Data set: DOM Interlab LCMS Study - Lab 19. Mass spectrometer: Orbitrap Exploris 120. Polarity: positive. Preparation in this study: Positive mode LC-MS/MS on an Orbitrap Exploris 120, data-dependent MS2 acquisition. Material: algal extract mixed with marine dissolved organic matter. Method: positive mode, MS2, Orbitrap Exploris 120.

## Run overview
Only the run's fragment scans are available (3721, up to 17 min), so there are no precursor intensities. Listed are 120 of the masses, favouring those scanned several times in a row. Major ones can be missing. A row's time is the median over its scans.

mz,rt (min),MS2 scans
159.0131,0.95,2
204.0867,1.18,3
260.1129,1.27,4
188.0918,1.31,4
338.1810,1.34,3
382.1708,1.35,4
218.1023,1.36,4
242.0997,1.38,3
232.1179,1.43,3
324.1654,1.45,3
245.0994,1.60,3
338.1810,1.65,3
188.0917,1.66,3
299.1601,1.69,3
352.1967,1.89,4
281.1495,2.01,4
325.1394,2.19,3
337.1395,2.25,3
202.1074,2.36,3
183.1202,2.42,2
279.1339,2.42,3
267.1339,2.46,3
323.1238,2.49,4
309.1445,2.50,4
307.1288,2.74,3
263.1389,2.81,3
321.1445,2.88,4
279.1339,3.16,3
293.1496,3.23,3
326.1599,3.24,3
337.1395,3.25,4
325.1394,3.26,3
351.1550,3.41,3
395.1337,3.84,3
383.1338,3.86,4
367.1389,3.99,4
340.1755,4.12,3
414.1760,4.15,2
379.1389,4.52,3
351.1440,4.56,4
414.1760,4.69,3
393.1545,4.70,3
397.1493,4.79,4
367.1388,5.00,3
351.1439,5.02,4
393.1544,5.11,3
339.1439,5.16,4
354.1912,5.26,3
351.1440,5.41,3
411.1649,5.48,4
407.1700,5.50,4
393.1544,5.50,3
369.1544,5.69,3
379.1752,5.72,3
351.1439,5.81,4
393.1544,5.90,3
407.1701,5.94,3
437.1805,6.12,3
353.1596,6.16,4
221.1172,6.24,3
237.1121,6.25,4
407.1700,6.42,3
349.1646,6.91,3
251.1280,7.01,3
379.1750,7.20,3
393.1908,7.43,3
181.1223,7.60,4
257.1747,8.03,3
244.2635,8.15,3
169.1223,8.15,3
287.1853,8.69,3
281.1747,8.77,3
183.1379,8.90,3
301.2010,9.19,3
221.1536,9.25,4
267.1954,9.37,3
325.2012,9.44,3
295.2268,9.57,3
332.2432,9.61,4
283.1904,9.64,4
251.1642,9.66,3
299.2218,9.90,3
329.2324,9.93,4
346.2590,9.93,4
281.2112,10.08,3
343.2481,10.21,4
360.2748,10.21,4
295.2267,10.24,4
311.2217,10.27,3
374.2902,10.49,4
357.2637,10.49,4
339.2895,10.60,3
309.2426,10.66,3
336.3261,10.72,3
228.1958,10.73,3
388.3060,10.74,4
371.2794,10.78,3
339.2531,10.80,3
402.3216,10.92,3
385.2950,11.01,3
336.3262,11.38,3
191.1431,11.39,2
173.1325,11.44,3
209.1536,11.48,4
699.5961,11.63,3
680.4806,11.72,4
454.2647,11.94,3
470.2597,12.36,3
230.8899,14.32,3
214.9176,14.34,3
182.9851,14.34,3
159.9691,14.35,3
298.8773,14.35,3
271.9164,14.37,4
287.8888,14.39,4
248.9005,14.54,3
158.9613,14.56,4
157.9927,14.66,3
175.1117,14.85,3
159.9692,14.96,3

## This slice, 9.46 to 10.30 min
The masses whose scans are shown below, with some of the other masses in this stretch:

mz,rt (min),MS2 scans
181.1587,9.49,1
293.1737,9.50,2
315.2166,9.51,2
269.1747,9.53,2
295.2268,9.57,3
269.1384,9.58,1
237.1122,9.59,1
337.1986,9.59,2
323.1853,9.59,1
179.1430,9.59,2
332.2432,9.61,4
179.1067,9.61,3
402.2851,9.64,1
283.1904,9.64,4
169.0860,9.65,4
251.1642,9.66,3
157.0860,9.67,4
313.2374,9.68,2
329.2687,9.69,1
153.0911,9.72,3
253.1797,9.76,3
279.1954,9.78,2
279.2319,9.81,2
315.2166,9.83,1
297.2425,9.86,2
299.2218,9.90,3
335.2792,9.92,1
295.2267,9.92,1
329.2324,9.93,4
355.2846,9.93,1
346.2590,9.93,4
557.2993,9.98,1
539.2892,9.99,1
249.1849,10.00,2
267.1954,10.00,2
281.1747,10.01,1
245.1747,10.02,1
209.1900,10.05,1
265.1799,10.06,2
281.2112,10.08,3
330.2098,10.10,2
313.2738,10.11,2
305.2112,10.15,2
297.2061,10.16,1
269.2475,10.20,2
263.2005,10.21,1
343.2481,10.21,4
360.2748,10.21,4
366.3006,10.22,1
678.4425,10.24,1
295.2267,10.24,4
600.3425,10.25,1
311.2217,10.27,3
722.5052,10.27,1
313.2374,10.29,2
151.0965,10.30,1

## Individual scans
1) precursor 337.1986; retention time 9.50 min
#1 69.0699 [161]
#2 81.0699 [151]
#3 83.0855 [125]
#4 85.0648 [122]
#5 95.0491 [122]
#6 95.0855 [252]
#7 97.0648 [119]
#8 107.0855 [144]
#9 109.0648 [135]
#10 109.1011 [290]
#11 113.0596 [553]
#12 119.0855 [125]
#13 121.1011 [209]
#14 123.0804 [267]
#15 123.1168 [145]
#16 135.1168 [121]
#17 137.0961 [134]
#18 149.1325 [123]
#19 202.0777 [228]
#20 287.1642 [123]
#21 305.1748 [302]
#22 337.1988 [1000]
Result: Tentative composition C17H30NaO5+. This ion alone may not settle the call. Confidence 0.63.
Annotated peaks: 69.0699 C5H9+; 81.0699 C6H9+; 83.0855 C6H11+; 85.0648 C5H9O+; 95.0491 C6H7O+; 95.0855 C7H11+; 97.0648 C6H9O+; 107.0855 C8H11+; 109.0648 C7H9O+; 109.1011 C8H13+; 113.0596 C6H9O2+; 119.0855 C9H11+; 123.1168 C9H15+; 135.1168 C10H15+; 137.0961 C9H13O+; 149.1325 C11H17+; 337.1988 precursor

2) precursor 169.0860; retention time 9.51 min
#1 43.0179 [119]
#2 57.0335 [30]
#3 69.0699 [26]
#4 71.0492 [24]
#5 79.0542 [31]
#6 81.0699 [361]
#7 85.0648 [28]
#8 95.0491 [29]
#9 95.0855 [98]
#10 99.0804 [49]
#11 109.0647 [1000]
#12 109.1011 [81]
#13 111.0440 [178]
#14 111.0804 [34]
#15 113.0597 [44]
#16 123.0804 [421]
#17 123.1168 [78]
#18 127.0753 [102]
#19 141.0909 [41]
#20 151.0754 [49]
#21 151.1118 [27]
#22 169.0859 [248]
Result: Ion formula C9H13O3+; adduct and structure open. Confidence 1.00.
Annotated peaks: 43.0179 C2H3O+; 81.0699 C6H9+; 95.0855 C7H11+; 99.0804 C6H11O+; 109.0647 C7H9O+; 111.0440 C6H7O2+; 113.0597 C6H9O2+; 127.0753 C7H11O2+; 141.0909 C8H13O2+; 151.0754 C9H11O2+; 169.0859 precursor

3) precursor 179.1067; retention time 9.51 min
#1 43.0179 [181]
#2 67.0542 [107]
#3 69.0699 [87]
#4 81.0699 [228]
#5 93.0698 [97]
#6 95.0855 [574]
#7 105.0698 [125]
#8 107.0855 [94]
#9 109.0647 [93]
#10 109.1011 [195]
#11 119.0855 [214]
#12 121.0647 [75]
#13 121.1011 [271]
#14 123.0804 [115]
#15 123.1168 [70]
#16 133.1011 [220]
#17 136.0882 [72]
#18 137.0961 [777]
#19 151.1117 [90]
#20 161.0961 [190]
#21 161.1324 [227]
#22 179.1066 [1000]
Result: Ion formula C11H15O2+; adduct and structure open. Confidence 1.00. Class: Organooxygen compounds.
Annotated peaks: 43.0179 C2H3O+; 67.0542 C5H7+; 69.0699 C5H9+; 81.0699 C6H9+; 93.0698 C7H9+; 95.0855 C7H11+; 105.0698 C8H9+; 107.0855 C8H11+; 109.0647 C7H9O+; 109.1011 C8H13+; 119.0855 C9H11+; 121.0647 C8H9O+; 123.1168 C9H15+; 133.1011 C10H13+; 137.0961 C9H13O+; 151.1117 C10H15O+; 161.0961 C11H13O+; 179.1066 precursor

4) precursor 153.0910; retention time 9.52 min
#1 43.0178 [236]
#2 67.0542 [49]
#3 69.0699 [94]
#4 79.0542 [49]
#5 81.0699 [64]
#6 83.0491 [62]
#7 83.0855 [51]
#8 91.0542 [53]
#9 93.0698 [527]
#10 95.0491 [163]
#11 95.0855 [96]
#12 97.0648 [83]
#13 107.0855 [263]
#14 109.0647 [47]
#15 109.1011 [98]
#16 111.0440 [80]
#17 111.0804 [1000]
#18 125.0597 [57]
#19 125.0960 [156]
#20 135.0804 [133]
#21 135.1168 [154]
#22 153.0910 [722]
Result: Ion formula C9H13O2+; adduct and structure open. Confidence 0.99.
Annotated peaks: 43.0178 C2H3O+; 67.0542 C5H7+; 69.0699 C5H9+; 79.0542 C6H7+; 81.0699 C6H9+; 83.0491 C5H7O+; 83.0855 C6H11+; 91.0542 C7H7+; 93.0698 C7H9+; 95.0491 C6H7O+; 95.0855 C7H11+; 97.0648 C6H9O+; 107.0855 C8H11+; 109.0647 C7H9O+; 109.1011 C8H13+; 111.0440 C6H7O2+; 111.0804 C7H11O+; 125.0597 C7H9O2+; 125.0960 C8H13O+; 135.0804 C9H11O+; 153.0910 precursor

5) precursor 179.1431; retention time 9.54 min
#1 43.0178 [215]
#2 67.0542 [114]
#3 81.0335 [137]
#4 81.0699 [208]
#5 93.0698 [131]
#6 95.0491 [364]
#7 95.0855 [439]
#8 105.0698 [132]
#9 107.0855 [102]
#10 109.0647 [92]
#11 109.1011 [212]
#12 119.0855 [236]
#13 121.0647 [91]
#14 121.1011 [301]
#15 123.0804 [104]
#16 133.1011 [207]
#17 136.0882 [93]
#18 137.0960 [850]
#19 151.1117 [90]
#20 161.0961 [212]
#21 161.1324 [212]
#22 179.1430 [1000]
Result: Ion formula C12H19O+; adduct and structure open. Confidence 1.00.
Annotated peaks: 43.0178 C2H3O+; 67.0542 C5H7+; 81.0335 C5H5O+; 81.0699 C6H9+; 93.0698 C7H9+; 95.0491 C6H7O+; 95.0855 C7H11+; 105.0698 C8H9+; 107.0855 C8H11+; 109.0647 C7H9O+; 109.1011 C8H13+; 119.0855 C9H11+; 121.0647 C8H9O+; 133.1011 C10H13+; 136.0882 C9H12O+•; 137.0960 C9H13O+; 151.1117 C10H15O+; 161.1324 C12H17+; 179.1430 precursor

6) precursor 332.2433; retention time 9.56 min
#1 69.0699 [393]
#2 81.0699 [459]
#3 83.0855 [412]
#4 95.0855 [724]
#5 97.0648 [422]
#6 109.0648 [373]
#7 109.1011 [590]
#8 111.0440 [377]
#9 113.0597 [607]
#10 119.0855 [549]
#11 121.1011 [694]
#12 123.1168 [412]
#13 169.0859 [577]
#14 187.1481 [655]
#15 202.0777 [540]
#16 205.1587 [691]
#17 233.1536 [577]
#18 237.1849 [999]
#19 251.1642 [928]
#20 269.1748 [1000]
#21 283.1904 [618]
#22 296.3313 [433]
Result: Likely formula C17H30O5 ([M+NH4]+, ion C17H34NO5+). Confidence 0.84.
Annotated peaks: 69.0699 C5H9+; 81.0699 C6H9+; 83.0855 C6H11+; 95.0855 C7H11+; 97.0648 C6H9O+; 109.0648 C7H9O+; 109.1011 C8H13+; 111.0440 C6H7O2+; 113.0597 C6H9O2+; 119.0855 C9H11+; 123.1168 C9H15+; 169.0859 C9H13O3+; 187.1481 C14H19+; 205.1587 C14H21O+; 233.1536 C15H21O2+; 237.1849 C15H25O2+; 251.1642 C15H23O3+; 269.1748 C15H25O4+; 283.1904 C16H27O4+

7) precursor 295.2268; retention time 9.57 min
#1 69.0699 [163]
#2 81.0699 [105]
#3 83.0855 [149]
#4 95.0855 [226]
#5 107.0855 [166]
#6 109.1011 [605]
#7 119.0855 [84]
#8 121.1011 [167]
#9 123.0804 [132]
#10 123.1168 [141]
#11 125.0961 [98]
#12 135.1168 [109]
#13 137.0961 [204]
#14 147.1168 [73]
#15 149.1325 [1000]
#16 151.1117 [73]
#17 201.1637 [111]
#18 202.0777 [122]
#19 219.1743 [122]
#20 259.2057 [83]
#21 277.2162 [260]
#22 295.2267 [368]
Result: Ion formula C18H31O3+; adduct and structure open. Confidence 0.99.
Annotated peaks: 69.0699 C5H9+; 81.0699 C6H9+; 83.0855 C6H11+; 95.0855 C7H11+; 107.0855 C8H11+; 109.1011 C8H13+; 119.0855 C9H11+; 123.1168 C9H15+; 125.0961 C8H13O+; 135.1168 C10H15+; 137.0961 C9H13O+; 147.1168 C11H15+; 149.1325 C11H17+; 151.1117 C10H15O+; 201.1637 C15H21+; 219.1743 C15H23O+; 259.2057 C18H27O+; 277.2162 C18H29O2+; 295.2267 precursor

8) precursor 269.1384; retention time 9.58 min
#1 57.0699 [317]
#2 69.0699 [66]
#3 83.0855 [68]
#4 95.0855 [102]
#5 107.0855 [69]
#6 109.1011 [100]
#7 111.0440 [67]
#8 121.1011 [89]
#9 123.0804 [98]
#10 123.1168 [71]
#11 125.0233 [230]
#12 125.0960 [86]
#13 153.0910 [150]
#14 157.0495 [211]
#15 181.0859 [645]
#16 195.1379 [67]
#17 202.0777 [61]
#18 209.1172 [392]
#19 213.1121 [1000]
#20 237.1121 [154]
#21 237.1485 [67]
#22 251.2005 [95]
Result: Likely formula C14H20O5 ([M+H]+, ion C14H21O5+). Confidence 0.92.
Annotated peaks: 57.0699 C4H9+; 69.0699 C5H9+; 83.0855 C6H11+; 95.0855 C7H11+; 107.0855 C8H11+; 109.1011 C8H13+; 111.0440 C6H7O2+; 123.1168 C9H15+; 125.0233 C6H5O3+; 125.0960 C8H13O+; 153.0910 C9H13O2+; 157.0495 C7H9O4+; 181.0859 C10H13O3+; 195.1379 C12H19O2+; 209.1172 C12H17O3+; 213.1121 C11H17O4+; 237.1121 C13H17O4+

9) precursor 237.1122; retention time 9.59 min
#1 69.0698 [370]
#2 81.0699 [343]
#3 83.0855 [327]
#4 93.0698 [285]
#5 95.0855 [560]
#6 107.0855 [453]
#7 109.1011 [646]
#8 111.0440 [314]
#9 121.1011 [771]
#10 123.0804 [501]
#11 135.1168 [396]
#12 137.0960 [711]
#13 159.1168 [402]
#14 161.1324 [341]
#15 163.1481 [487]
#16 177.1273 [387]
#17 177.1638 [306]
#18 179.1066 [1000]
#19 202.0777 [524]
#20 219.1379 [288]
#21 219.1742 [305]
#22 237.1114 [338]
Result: Ion formula C13H17O4+; adduct and structure open. Confidence 0.99.
Annotated peaks: 69.0698 C5H9+; 81.0699 C6H9+; 83.0855 C6H11+; 93.0698 C7H9+; 95.0855 C7H11+; 107.0855 C8H11+; 109.1011 C8H13+; 111.0440 C6H7O2+; 135.1168 C10H15+; 137.0960 C9H13O+; 159.1168 C12H15+; 179.1066 C11H15O2+; 237.1114 precursor

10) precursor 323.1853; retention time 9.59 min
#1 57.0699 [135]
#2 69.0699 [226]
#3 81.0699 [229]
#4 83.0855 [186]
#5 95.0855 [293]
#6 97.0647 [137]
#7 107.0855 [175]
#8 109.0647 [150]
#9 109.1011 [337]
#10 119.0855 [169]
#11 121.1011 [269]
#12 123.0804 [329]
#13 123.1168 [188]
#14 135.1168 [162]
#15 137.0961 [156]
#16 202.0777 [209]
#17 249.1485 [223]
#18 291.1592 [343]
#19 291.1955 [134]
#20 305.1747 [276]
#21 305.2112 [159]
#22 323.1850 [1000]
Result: Tentative composition C18H27O5+. A better scan would help confirm this. Confidence 0.83.
Annotated peaks: 57.0699 C4H9+; 69.0699 C5H9+; 81.0699 C6H9+; 83.0855 C6H11+; 95.0855 C7H11+; 97.0647 C6H9O+; 107.0855 C8H11+; 109.0647 C7H9O+; 109.1011 C8H13+; 119.0855 C9H11+; 123.1168 C9H15+; 135.1168 C10H15+; 137.0961 C9H13O+; 249.1485 C15H21O3+; 291.1592 C17H23O4+; 305.1747 C18H25O4+; 323.1850 precursor

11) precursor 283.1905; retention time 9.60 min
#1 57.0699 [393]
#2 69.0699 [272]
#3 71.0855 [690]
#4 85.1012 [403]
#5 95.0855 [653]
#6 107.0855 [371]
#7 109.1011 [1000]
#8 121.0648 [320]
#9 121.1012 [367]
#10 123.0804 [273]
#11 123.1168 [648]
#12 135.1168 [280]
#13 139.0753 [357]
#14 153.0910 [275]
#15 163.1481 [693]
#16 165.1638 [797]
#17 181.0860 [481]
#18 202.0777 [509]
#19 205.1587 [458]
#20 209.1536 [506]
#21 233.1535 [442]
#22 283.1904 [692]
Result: Tentative composition C16H27O4+. Confidence 0.89.
Annotated peaks: 57.0699 C4H9+; 69.0699 C5H9+; 71.0855 C5H11+; 85.1012 C6H13+; 95.0855 C7H11+; 107.0855 C8H11+; 109.1011 C8H13+; 121.0648 C8H9O+; 123.1168 C9H15+; 135.1168 C10H15+; 139.0753 C8H11O2+; 153.0910 C9H13O2+; 163.1481 C12H19+; 165.1638 C12H21+; 181.0860 C10H13O3+; 205.1587 C14H21O+; 209.1536 C13H21O2+; 233.1535 C15H21O2+; 283.1904 precursor

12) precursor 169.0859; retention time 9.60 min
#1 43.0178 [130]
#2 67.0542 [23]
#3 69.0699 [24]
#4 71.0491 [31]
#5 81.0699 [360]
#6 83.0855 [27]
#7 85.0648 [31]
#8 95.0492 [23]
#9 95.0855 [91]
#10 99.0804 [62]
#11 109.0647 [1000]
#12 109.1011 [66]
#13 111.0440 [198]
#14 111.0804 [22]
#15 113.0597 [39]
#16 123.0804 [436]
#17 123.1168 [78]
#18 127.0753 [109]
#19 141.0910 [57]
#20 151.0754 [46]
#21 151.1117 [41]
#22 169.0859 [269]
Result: Ion formula C9H13O3+; adduct and structure open. Confidence 1.00.
Annotated peaks: 43.0178 C2H3O+; 81.0699 C6H9+; 95.0855 C7H11+; 99.0804 C6H11O+; 109.0647 C7H9O+; 111.0440 C6H7O2+; 127.0753 C7H11O2+; 141.0910 C8H13O2+; 151.0754 C9H11O2+; 169.0859 precursor

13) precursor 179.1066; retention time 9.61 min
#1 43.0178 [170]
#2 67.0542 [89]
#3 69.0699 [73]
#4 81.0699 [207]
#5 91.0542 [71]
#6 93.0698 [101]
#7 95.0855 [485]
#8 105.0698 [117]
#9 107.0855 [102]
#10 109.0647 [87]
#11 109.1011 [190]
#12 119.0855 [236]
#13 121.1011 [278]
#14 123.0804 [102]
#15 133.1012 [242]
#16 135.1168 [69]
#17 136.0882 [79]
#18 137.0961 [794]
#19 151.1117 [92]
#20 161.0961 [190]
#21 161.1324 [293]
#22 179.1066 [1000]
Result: Ion formula C11H15O2+; adduct and structure open. Confidence 1.00. Class: Organooxygen compounds.
Annotated peaks: 43.0178 C2H3O+; 67.0542 C5H7+; 69.0699 C5H9+; 81.0699 C6H9+; 91.0542 C7H7+; 93.0698 C7H9+; 95.0855 C7H11+; 105.0698 C8H9+; 107.0855 C8H11+; 109.0647 C7H9O+; 109.1011 C8H13+; 119.0855 C9H11+; 133.1012 C10H13+; 135.1168 C10H15+; 137.0961 C9H13O+; 151.1117 C10H15O+; 161.0961 C11H13O+; 179.1066 precursor

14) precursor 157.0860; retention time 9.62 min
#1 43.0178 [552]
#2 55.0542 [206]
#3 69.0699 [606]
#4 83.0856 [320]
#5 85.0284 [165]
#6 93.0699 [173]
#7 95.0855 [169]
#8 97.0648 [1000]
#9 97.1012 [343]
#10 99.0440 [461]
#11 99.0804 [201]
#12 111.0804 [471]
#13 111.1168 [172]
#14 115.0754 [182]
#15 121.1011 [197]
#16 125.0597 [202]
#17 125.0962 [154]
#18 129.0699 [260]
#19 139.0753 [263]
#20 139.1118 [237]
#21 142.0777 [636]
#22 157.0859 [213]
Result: Likely formula C8H12O3 ([M+H]+, ion C8H13O3+). Confidence 0.73.
Annotated peaks: 43.0178 C2H3O+; 55.0542 C4H7+; 69.0699 C5H9+; 83.0856 C6H11+; 85.0284 C4H5O2+; 93.0699 C7H9+; 95.0855 C7H11+; 97.0648 C6H9O+; 99.0440 C5H7O2+; 99.0804 C6H11O+; 111.0804 C7H11O+; 115.0754 C6H11O2+; 125.0597 C7H9O2+; 139.0753 C8H11O2+; 157.0859 precursor

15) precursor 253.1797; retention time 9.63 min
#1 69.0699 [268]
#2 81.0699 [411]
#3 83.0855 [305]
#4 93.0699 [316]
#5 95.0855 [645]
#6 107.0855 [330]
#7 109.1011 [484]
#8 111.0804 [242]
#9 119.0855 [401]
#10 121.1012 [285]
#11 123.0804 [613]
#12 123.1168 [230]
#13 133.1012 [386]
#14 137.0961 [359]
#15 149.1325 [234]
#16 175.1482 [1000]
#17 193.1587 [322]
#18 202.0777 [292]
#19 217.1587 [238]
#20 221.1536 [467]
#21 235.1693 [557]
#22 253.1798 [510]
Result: Ion formula C15H25O3+; adduct and structure open. Confidence 1.00.
Annotated peaks: 69.0699 C5H9+; 81.0699 C6H9+; 83.0855 C6H11+; 93.0699 C7H9+; 95.0855 C7H11+; 107.0855 C8H11+; 109.1011 C8H13+; 111.0804 C7H11O+; 119.0855 C9H11+; 123.1168 C9H15+; 133.1012 C10H13+; 137.0961 C9H13O+; 149.1325 C11H17+; 175.1482 C13H19+; 193.1587 C13H21O+; 217.1587 C15H21O+; 221.1536 C14H21O2+; 235.1693 C15H23O2+; 253.1798 precursor

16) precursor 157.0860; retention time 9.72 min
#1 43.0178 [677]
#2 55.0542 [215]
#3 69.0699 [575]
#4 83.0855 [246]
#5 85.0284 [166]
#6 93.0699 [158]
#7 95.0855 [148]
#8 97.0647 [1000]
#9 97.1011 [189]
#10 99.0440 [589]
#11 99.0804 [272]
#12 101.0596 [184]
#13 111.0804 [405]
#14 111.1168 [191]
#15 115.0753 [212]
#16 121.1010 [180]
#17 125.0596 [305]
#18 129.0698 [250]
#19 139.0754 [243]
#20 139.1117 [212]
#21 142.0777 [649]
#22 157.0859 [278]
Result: Likely formula C8H12O3 ([M+H]+, ion C8H13O3+). Confidence 0.73.
Annotated peaks: 43.0178 C2H3O+; 55.0542 C4H7+; 69.0699 C5H9+; 83.0855 C6H11+; 85.0284 C4H5O2+; 93.0699 C7H9+; 95.0855 C7H11+; 97.0647 C6H9O+; 99.0440 C5H7O2+; 99.0804 C6H11O+; 101.0596 C5H9O2+; 111.0804 C7H11O+; 115.0753 C6H11O2+; 125.0596 C7H9O2+; 139.0754 C8H11O2+; 157.0859 precursor

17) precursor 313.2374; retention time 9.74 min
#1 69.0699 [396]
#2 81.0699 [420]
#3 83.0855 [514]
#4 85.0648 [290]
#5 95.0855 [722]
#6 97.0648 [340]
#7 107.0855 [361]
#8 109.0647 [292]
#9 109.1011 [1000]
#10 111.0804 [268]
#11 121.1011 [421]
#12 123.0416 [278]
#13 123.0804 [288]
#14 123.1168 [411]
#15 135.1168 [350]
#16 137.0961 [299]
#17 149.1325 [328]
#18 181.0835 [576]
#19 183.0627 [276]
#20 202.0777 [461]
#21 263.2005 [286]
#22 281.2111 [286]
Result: Likely formula C18H32O4 ([M+H]+, ion C18H33O4+). Confidence 0.83.
Chance of each structure for C18H32O4 [M+H]+: plakortin, CCC=CC(CC)CC1(C)CC(CC)C(CC(=O)OC)OO1: 0.08; CCCCC(C)CC1(CC)OC1C(O)(C=CC(=O)OC)CC: 0.03; none of these: 0.89
Annotated peaks: 69.0699 C5H9+; 81.0699 C6H9+; 83.0855 C6H11+; 85.0648 C5H9O+; 95.0855 C7H11+; 97.0648 C6H9O+; 107.0855 C8H11+; 109.0647 C7H9O+; 109.1011 C8H13+; 111.0804 C7H11O+; 123.1168 C9H15+; 135.1168 C10H15+; 137.0961 C9H13O+; 149.1325 C11H17+; 263.2005 C17H27O2+; 281.2111 C17H29O3+

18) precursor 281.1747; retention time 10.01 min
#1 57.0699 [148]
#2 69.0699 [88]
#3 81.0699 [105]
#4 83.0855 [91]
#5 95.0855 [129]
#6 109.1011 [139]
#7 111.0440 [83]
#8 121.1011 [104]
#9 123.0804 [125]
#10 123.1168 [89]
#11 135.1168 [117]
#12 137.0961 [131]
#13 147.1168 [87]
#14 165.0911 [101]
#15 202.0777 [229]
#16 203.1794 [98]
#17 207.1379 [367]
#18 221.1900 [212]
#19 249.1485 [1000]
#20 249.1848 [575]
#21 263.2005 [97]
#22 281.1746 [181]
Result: Likely formula C16H24O4 ([M+H]+, ion C16H25O4+). Confidence 0.83.
Annotated peaks: 57.0699 C4H9+; 69.0699 C5H9+; 81.0699 C6H9+; 83.0855 C6H11+; 95.0855 C7H11+; 109.1011 C8H13+; 111.0440 C6H7O2+; 123.1168 C9H15+; 135.1168 C10H15+; 137.0961 C9H13O+; 147.1168 C11H15+; 165.0911 C10H13O2+; 203.1794 C15H23+; 207.1379 C13H19O2+; 249.1485 C15H21O3+; 281.1746 precursor

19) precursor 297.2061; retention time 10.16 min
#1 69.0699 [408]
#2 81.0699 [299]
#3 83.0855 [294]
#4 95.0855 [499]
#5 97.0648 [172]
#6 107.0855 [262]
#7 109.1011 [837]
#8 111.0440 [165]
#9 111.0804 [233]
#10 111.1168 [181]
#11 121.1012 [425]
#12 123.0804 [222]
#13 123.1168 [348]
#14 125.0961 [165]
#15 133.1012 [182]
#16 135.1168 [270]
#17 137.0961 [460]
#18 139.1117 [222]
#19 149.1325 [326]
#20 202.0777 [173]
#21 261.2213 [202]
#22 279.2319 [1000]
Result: Ion formula C17H29O4+; adduct and structure open. Confidence 0.91.
Annotated peaks: 69.0699 C5H9+; 81.0699 C6H9+; 83.0855 C6H11+; 95.0855 C7H11+; 97.0648 C6H9O+; 107.0855 C8H11+; 109.1011 C8H13+; 111.0440 C6H7O2+; 111.0804 C7H11O+; 111.1168 C8H15+; 123.1168 C9H15+; 125.0961 C8H13O+; 133.1012 C10H13+; 135.1168 C10H15+; 137.0961 C9H13O+; 139.1117 C9H15O+; 149.1325 C11H17+

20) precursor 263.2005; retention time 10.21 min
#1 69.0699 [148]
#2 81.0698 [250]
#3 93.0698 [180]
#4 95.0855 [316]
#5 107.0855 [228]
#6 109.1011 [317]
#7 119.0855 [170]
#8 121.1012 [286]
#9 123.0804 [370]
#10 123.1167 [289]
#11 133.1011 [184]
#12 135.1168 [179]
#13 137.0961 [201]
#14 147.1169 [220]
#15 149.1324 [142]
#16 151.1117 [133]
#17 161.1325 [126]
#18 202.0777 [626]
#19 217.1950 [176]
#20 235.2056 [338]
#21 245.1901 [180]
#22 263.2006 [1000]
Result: Ion formula C17H27O2+; adduct and structure open. Confidence 1.00.
Annotated peaks: 69.0699 C5H9+; 81.0698 C6H9+; 93.0698 C7H9+; 95.0855 C7H11+; 107.0855 C8H11+; 109.1011 C8H13+; 119.0855 C9H11+; 123.1167 C9H15+; 133.1011 C10H13+; 135.1168 C10H15+; 137.0961 C9H13O+; 147.1169 C11H15+; 149.1324 C11H17+; 151.1117 C10H15O+; 161.1325 C12H17+; 217.1950 C16H25+; 235.2056 C16H27O+; 245.1901 C17H25O+; 263.2006 precursor

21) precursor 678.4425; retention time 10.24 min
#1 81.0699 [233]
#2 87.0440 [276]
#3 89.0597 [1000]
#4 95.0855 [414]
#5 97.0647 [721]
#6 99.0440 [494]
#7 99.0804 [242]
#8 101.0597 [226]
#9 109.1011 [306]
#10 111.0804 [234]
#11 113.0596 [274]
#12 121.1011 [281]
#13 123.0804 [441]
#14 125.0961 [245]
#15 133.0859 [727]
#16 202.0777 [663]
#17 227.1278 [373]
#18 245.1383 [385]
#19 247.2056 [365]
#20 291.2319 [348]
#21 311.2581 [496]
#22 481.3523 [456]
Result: Tentative composition C34H64NO12+. Confidence 0.56.
Annotated peaks: 81.0699 C6H9+; 87.0440 C4H7O2+; 89.0597 C4H9O2+; 95.0855 C7H11+; 97.0647 C6H9O+; 99.0440 C5H7O2+; 99.0804 C6H11O+; 101.0597 C5H9O2+; 109.1011 C8H13+; 111.0804 C7H11O+; 113.0596 C6H9O2+; 125.0961 C8H13O+; 133.0859 C6H13O3+; 227.1278 C12H19O4+; 245.1383 C12H21O5+; 247.2056 C17H27O+; 291.2319 C19H31O2+; 311.2581 C19H35O3+; 481.3523 C28H49O6+

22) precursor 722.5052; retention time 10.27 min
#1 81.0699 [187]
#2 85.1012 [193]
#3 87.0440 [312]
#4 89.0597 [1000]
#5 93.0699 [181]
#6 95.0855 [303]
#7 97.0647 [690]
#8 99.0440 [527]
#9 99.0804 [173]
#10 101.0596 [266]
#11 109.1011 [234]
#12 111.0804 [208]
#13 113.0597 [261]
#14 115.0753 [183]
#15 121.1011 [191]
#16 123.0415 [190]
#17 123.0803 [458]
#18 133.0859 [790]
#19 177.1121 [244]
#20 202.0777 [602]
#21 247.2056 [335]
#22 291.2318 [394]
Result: Likely formula C37H68O12 ([M+NH4]+, ion C37H72NO12+). Confidence 0.78.
Chance of each structure for C37H68O12 [M+NH4]+: CCCCCCCCCc1ccc(OCCOCCOCCOCCOCCOCCOCCOCCOCCOCCOCCO)cc1: 0.45; none of these: 0.55
Annotated peaks: 81.0699 C6H9+; 85.1012 C6H13+; 87.0440 C4H7O2+; 89.0597 C4H9O2+; 93.0699 C7H9+; 95.0855 C7H11+; 97.0647 C6H9O+; 99.0440 C5H7O2+; 99.0804 C6H11O+; 101.0596 C5H9O2+; 109.1011 C8H13+; 111.0804 C7H11O+; 113.0597 C6H9O2+; 115.0753 C6H11O2+; 133.0859 C6H13O3+; 177.1121 C8H17O4+; 247.2056 C17H27O+; 291.2318 C19H31O2+

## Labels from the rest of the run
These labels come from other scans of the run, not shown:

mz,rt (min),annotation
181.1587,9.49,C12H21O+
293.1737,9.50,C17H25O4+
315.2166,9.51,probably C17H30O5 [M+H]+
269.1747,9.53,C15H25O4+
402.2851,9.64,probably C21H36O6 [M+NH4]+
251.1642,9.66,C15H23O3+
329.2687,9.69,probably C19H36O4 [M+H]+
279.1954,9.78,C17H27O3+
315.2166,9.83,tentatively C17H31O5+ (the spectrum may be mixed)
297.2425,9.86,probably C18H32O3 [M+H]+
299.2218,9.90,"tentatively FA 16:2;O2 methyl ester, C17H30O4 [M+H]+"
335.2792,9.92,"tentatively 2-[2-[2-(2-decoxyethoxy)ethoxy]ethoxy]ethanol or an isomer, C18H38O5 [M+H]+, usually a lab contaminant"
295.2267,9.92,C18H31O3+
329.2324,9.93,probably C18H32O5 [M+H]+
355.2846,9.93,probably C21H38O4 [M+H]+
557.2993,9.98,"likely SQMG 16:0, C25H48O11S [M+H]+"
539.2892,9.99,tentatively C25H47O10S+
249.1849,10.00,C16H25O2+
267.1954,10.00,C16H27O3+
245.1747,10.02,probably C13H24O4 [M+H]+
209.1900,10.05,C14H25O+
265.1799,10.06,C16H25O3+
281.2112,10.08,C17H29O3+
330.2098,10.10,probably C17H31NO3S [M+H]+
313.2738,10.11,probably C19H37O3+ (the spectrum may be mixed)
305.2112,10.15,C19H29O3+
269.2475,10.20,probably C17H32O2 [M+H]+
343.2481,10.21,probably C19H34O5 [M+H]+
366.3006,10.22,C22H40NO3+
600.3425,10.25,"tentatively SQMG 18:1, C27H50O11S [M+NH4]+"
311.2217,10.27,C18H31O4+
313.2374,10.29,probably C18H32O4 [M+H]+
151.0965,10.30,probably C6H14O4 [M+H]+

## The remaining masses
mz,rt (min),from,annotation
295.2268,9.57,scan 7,C18H31O3+
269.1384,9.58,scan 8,probably C14H20O5 [M+H]+
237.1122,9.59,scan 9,C13H17O4+
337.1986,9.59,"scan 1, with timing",probably [M+Na]+ of the molecule that gives 332.2432 (C17H30O5)
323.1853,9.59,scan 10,tentatively C18H27O5+
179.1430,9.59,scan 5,C12H19O+
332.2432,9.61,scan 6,probably C17H30O5 [M+NH4]+
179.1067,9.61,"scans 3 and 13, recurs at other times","C11H15O2+ (perhaps background, or a peak's tail)"
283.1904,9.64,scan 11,tentatively C16H27O4+
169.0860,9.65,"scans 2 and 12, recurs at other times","C9H13O3+ (perhaps background, or a peak's tail)"
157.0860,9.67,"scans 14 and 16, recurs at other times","probably C8H12O3 [M+H]+ (perhaps background, or a peak's tail)"
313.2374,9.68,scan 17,probably C18H32O4 [M+H]+
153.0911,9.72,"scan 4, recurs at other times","C9H13O2+ (perhaps background, or a peak's tail)"
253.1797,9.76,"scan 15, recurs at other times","C15H25O3+ (perhaps background, or a peak's tail)"
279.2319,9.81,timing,probably [M+H-H2O]+ of the molecule that gives 297.2425 (C18H32O3)
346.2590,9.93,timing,probably [M+NH4]+ of the molecule that gives 329.2324 (C18H32O5)
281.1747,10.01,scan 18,probably C16H24O4 [M+H]+
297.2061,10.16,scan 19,C17H29O4+
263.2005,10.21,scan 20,C17H27O2+
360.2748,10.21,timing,probably [M+NH4]+ of the molecule that gives 343.2481 (C19H34O5)
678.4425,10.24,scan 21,tentatively C34H64NO12+
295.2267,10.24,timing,probably [M+H-H2O]+ of the molecule that gives 313.2374 (C18H32O4)
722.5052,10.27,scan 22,probably C37H68O12 [M+NH4]+

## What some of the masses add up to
- At 9.61 min, 2 masses probably come from one molecule, C17H30O5: 332.2432 [M+NH4]+ and 337.1986 [M+Na]+.
- At 9.86 min, 2 masses probably come from one molecule, C18H32O3: 297.2425 [M+H]+ and 279.2319 [M+H-H2O]+.
- At 9.93 min, 2 masses probably come from one molecule, C18H32O5: 329.2324 [M+H]+ and 346.2590 [M+NH4]+.
- At 10.21 min, 2 masses probably come from one molecule, C19H34O5: 343.2481 [M+H]+ and 360.2748 [M+NH4]+.
- At 10.29 min, 2 masses probably come from one molecule, C18H32O4: 313.2374 [M+H]+ and 295.2267 [M+H-H2O]+.